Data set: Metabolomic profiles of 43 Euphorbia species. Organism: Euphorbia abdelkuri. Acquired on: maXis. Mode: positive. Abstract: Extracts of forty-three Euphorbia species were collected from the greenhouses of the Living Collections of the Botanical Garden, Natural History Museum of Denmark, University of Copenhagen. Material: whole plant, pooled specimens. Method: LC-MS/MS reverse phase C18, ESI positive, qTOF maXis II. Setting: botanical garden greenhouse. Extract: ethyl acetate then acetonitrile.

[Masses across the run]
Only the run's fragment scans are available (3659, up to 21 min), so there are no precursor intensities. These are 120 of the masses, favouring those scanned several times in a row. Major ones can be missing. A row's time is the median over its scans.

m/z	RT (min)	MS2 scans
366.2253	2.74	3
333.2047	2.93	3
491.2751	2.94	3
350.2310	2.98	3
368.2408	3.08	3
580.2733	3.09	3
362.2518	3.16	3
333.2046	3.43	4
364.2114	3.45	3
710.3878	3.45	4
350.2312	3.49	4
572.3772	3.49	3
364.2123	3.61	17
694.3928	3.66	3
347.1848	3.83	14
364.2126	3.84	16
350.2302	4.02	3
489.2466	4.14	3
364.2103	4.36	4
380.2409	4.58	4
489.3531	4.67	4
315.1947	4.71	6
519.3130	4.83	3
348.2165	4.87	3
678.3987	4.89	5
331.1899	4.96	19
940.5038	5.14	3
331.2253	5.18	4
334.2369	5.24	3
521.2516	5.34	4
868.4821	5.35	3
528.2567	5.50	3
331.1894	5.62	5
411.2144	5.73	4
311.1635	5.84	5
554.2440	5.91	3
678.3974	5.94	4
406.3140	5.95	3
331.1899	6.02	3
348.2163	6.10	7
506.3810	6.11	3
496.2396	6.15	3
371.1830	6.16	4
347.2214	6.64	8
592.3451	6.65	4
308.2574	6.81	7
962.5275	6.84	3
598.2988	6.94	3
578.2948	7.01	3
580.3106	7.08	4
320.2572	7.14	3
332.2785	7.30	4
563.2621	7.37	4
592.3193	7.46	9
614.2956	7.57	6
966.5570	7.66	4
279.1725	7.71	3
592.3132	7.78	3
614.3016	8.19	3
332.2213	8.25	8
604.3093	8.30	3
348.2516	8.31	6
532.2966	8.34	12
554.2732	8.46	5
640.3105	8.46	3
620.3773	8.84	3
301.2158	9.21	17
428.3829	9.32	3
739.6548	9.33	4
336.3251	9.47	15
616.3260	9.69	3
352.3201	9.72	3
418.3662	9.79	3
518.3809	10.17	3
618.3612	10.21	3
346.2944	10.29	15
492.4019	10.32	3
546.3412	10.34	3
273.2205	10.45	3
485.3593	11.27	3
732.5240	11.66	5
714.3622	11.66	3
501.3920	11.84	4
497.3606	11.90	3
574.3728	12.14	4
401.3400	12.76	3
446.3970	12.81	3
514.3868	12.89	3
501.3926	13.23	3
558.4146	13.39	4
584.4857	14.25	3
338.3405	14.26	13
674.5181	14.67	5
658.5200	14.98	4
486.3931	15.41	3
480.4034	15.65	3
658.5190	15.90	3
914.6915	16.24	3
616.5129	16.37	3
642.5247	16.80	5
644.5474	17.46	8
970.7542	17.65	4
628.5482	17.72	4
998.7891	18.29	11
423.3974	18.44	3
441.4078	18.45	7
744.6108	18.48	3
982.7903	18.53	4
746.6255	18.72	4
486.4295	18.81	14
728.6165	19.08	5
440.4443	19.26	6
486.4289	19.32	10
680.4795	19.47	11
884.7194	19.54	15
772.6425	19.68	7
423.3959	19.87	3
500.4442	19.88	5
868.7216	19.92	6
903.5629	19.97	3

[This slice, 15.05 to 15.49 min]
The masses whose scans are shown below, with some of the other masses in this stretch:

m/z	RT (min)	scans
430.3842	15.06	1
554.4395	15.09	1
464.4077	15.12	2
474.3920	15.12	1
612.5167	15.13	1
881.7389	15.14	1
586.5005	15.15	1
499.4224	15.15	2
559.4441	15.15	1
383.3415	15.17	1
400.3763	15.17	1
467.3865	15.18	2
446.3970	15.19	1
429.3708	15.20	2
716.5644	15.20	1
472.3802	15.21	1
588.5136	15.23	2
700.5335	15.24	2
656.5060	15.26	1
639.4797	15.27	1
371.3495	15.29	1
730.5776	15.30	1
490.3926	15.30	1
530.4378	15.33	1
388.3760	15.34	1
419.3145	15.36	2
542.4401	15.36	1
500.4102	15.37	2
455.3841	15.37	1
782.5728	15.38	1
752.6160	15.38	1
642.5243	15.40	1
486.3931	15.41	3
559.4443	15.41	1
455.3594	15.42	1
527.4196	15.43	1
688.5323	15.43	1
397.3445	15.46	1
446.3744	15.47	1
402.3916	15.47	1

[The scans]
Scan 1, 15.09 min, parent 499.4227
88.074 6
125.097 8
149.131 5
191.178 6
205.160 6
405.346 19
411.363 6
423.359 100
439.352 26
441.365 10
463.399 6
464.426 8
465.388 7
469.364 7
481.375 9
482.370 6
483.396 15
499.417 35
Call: Composition C32H55N2O2+; not identified further. This ion alone may not settle the call.

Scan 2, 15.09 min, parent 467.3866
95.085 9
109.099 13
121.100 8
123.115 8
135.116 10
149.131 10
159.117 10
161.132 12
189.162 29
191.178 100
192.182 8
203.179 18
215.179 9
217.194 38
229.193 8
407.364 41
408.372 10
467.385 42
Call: Assigned ions: 407.364 C30H47+, 217.194 C16H25+. Composition C32H51O2+; not identified further. Likely class: Prenol lipids.

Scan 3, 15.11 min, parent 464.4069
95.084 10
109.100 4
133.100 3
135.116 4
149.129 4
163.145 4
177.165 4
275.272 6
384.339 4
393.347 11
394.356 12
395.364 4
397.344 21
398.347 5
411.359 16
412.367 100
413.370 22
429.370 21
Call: Losses from the precursor: H2O + NH3 to 429.370. Assigned ions: 429.370 C29H49O2+, 411.359 C29H47O+, 397.344 C28H45O+. Likely formula C29H50O3 ([M+NH4]+, ion C29H54NO3+). Likely class: Steroids and steroid derivatives.

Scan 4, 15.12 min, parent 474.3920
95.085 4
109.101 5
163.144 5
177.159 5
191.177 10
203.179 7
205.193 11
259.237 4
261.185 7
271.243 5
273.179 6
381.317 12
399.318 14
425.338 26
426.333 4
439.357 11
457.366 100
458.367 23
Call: Losses from the precursor: NH3 to 457.366. Ranked ion formulas (unconfirmed): C30H52NO3+ 0.88. Assuming C30H52NO3+: assigned ions: 457.366 C30H49O3+, 425.338 C29H45O2+, 205.193 C15H25+, 203.179 C15H23+. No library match.

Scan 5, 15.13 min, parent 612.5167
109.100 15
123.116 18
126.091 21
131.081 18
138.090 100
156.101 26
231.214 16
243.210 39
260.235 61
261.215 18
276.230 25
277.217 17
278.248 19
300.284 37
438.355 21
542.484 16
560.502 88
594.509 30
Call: Assigned ions: 438.355 C26H48NO4+, 276.230 C18H30NO+, 260.235 C18H30N+, 243.210 C18H27+, 156.101 C8H14NO2+, 123.116 C9H15+. Best ion formula, uncertain: C36H70NO6+.

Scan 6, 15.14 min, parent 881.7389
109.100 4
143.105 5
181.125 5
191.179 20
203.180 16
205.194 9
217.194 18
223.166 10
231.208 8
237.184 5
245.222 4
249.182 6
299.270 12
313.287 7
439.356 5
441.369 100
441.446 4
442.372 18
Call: Fragment formulas: 441.369 C30H49O2+, 217.194 C16H25+, 205.194 C15H25+. Best ion formula, uncertain: C60H97O4+.

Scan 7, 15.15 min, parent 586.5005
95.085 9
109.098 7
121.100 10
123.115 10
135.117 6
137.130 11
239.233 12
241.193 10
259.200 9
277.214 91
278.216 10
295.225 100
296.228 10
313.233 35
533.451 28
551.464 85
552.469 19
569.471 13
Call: Losses from the precursor: NH3 to 569.471, H2O + NH3 to 551.464. Assigned product ions: 295.225 C18H31O3+, 277.214 C18H29O2+. Best ion formula, uncertain: C34H68NO6+.

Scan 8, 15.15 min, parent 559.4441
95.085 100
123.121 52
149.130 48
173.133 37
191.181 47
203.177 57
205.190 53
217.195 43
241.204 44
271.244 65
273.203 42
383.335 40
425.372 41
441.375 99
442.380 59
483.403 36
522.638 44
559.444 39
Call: Best ion formula, uncertain: C34H59N2O4+.

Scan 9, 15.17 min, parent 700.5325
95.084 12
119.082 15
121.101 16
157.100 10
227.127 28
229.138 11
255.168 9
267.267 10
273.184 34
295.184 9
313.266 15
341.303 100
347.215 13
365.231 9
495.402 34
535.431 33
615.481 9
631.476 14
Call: By mass alone: 157.100 C12H13+, 95.084 C7H11+. No confident formula. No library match.

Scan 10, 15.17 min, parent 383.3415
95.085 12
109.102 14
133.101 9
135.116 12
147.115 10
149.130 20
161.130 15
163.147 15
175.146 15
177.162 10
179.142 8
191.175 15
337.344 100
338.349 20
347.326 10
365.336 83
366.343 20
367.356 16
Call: By mass alone: 163.147 C12H19+, 135.116 C10H15+, 95.085 C7H11+. No confident formula. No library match.

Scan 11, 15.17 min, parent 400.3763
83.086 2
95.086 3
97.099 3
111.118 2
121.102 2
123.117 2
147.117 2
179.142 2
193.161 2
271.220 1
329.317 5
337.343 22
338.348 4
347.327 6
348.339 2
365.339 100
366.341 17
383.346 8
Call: Assigned product ions: 365.339 C24H45O2+, 347.327 C24H43O+, 337.343 C23H45O+. Composition C24H50NO3+; not identified further.

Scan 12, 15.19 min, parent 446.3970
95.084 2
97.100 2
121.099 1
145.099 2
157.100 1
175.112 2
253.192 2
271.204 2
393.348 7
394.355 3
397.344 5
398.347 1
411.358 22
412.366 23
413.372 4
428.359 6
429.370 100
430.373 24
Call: Assigned product ions: 429.370 C29H49O2+, 411.358 C29H47O+, 393.348 C29H45+. Likely formula C29H48O2 ([M+NH4]+, ion C29H52NO2+).

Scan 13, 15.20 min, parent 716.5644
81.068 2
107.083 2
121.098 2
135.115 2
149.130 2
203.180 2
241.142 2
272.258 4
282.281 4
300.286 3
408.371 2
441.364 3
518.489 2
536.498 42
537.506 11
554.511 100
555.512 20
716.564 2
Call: Assigned product ions: 554.511 C34H68NO4+, 536.498 C34H66NO3+. Lipid HexCer 34:0;O4 (C40H79NO10, [M+H-H2O]+); chains and positions are not fixed.

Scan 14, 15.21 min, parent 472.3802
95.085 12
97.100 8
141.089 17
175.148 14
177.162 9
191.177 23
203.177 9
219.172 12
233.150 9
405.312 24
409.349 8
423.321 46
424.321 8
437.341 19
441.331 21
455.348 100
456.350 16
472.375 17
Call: By mass alone: 97.100 C7H13+, 95.085 C7H11+. No confident formula. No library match.

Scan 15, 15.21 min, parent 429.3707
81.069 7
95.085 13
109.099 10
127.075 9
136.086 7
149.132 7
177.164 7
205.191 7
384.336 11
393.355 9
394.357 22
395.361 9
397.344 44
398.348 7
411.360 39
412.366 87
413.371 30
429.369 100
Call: Fragment formulas: 411.360 C29H47O+, 397.344 C28H45O+, 95.085 C7H11+. Composition C29H49O2+; not identified further. Likely class: Steroids and steroid derivatives.

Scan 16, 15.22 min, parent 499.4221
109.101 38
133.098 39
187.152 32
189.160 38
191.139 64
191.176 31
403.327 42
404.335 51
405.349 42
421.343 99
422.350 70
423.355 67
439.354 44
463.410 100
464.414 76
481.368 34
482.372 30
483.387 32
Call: Best ion formula, uncertain: C32H55N2O2+. This ion alone may not settle the call.

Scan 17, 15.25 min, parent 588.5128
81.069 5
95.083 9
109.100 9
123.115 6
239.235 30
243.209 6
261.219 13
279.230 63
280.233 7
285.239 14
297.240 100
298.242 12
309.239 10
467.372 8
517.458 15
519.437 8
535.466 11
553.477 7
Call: By mass alone: 123.115 C9H15+, 109.100 C8H13+. No confident formula. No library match.

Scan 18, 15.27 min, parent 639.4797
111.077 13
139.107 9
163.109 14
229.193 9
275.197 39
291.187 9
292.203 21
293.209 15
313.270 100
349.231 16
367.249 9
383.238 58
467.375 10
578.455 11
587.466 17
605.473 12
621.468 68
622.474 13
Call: Losses from the precursor: H2O to 621.468. Best ion formula, uncertain: C37H67O8+. A better scan would help confirm this. Some main peaks are unassigned, so the spectrum may be mixed.

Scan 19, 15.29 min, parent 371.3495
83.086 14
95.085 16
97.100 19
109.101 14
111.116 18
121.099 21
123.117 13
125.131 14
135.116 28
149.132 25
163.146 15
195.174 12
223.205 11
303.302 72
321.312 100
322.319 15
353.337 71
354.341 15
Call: Losses from the precursor: H2O to 353.337. Fragment formulas: 321.312 C22H41O+, 303.302 C22H39+. Likely formula C23H46O3 ([M+H]+, ion C23H47O3+). Likely class: Fatty Acyls.
Ranked candidates for C23H46O3 [M+H]+: Methyl 22-hydroxydocosanoate, COC(=O)CCCCCCCCCCCCCCCCCCCCCO 10%; methyl 12-hydroxydocosanoate, CCCCCCCCCCC(O)CCCCCCCCCCC(=O)OC 6%; methyl 17-hydroxydocosanoate, CCCCCC(O)CCCCCCCCCCCCCCCC(=O)OC 5%; methyl 11-hydroxydocosanoate, CCCCCCCCCCCC(O)CCCCCCCCCC(=O)OC 4%; methyl 13-hydroxydocosanoate, CCCCCCCCCC(O)CCCCCCCCCCCC(=O)OC 3%; other 72%

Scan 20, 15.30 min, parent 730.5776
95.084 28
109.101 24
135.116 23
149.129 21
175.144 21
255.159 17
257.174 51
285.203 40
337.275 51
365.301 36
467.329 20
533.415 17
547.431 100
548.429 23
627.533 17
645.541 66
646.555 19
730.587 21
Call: By mass alone: 135.116 C10H15+, 109.101 C8H13+. No confident formula. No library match.

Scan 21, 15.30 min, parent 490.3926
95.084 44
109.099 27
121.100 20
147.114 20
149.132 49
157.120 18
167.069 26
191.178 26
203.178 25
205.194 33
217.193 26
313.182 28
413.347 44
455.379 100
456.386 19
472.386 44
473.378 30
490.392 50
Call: By mass alone: 95.084 C7H11+. No confident formula. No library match.

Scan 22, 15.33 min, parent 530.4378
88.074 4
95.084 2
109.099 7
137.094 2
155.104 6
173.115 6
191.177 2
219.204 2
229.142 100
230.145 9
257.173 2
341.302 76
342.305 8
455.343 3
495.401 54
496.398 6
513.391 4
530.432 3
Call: Losses from the precursor: H2O + NH3 to 495.401. Fragment formulas: 496.398 C29H54NO5+, 495.401 C30H55O5+, 341.302 C21H41O3+, 229.142 C12H21O4+, 173.115 C9H17O3+. Best ion formula, uncertain: C30H60NO6+.

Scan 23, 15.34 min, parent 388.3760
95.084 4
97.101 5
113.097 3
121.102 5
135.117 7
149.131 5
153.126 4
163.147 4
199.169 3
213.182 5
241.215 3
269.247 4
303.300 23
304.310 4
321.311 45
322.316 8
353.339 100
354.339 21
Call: Comes out with scan 19, and the two masses fit one molecule, C23H46O3, as [M+H]+ there and [M+NH4]+ here. So this ion is probably C23H50NO3+.
Ranked candidates for C23H46O3 [M+NH4]+: Methyl 22-hydroxydocosanoate, COC(=O)CCCCCCCCCCCCCCCCCCCCCO 13%; methyl 13-hydroxydocosanoate, CCCCCCCCCC(O)CCCCCCCCCCCC(=O)OC 9%; 3-hydroxytricosanoic acid, CCCCCCCCCCCCCCCCCCCCC(O)CC(=O)O 6%; 2-hydroxynonadecyl butanoate, CCCCCCCCCCCCCCCCCC(O)COC(=O)CCC 4%; other 68%

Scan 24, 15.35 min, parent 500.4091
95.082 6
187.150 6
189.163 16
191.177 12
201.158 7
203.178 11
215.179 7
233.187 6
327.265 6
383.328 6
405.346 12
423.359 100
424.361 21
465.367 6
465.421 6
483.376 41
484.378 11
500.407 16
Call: Assigned product ions: 423.359 C30H47O+, 189.163 C14H21+. Likely formula C32H50O3 ([M+NH4]+, ion C32H54NO3+).

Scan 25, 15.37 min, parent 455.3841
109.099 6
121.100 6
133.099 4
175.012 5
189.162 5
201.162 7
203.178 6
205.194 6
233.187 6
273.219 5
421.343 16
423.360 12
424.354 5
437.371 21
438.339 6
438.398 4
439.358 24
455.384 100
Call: No confident formula. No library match.

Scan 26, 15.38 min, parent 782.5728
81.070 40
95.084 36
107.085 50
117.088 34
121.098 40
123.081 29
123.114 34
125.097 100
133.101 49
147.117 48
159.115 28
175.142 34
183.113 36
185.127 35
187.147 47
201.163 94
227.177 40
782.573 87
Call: By mass alone: 133.101 C10H13+, 107.085 C8H11+, 81.070 C6H9+. No confident formula. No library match.

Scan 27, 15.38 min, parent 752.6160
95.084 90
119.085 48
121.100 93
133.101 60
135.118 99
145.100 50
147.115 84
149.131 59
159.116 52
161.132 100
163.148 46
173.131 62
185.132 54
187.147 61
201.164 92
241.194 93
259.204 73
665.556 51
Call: By mass alone: 173.131 C13H17+, 161.132 C12H17+, 159.116 C12H15+, 147.115 C11H15+, 133.101 C10H13+. No confident formula. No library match.

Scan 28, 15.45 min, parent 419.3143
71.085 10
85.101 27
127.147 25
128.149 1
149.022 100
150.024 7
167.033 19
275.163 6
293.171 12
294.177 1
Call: Assigned product ions: 149.022 C8H5O3+, 127.147 C9H19+, 85.101 C6H13+. Likely Diisononyl phthalate, CC(C)CCCCCCOC(=O)c1ccccc1C(=O)OCCCCCCC(C)C or a close isomer (C26H42O4, [M+H]+). Likely class: Benzene and substituted derivatives.

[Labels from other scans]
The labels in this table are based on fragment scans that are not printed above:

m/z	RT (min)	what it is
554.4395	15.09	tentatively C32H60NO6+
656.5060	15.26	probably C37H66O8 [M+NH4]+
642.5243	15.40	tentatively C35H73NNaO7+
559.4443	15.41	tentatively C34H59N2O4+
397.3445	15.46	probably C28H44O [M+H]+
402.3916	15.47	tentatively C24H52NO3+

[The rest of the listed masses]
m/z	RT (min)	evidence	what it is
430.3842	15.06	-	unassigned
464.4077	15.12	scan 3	probably C29H50O3 [M+NH4]+
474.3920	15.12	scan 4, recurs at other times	unassigned (perhaps background, or a peak's tail)
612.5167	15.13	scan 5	tentatively C36H70NO6+
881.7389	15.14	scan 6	tentatively C60H97O4+
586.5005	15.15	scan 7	tentatively C34H68NO6+
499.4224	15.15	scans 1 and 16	probably C32H55N2O2+
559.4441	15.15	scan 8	tentatively C34H59N2O4+
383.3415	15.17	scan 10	unassigned
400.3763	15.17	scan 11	C24H50NO3+
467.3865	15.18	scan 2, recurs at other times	C32H51O2+ (perhaps background, or a peak's tail)
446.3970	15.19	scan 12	probably C29H48O2 [M+NH4]+
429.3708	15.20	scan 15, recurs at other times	C29H49O2+ (perhaps background, or a peak's tail)
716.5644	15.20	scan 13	HexCer 34:0;O4, C40H79NO10 [M+H-H2O]+
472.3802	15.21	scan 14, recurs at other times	unassigned (perhaps background, or a peak's tail)
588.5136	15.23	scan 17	unassigned
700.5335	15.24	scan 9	unassigned
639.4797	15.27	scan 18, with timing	probably [M+H]+ of the molecule that gives 656.5060 (C37H66O8)
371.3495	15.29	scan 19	probably C23H46O3 [M+H]+
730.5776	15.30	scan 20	unassigned
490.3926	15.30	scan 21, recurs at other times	unassigned (perhaps background, or a peak's tail)
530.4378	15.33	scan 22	tentatively C30H60NO6+
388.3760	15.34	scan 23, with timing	probably [M+NH4]+ of the molecule that gives 371.3495 (C23H46O3)
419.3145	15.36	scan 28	likely Diisononyl phthalate or an isomer, C26H42O4 [M+H]+, usually a lab contaminant
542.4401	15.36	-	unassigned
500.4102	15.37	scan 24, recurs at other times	probably C32H50O3 [M+NH4]+ (perhaps background, or a peak's tail)
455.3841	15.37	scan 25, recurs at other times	unassigned (perhaps background, or a peak's tail)
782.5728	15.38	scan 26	unassigned
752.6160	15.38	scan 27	unassigned
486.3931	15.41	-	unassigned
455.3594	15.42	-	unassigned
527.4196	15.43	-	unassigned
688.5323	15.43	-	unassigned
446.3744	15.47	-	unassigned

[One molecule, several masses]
- At 15.26 min, 2 masses probably come from one molecule, C37H66O8: 656.5060 [M+NH4]+ and 639.4797 [M+H]+.
- At 15.29 min, 2 masses probably come from one molecule, C23H46O3: 371.3495 [M+H]+ and 388.3760 [M+NH4]+.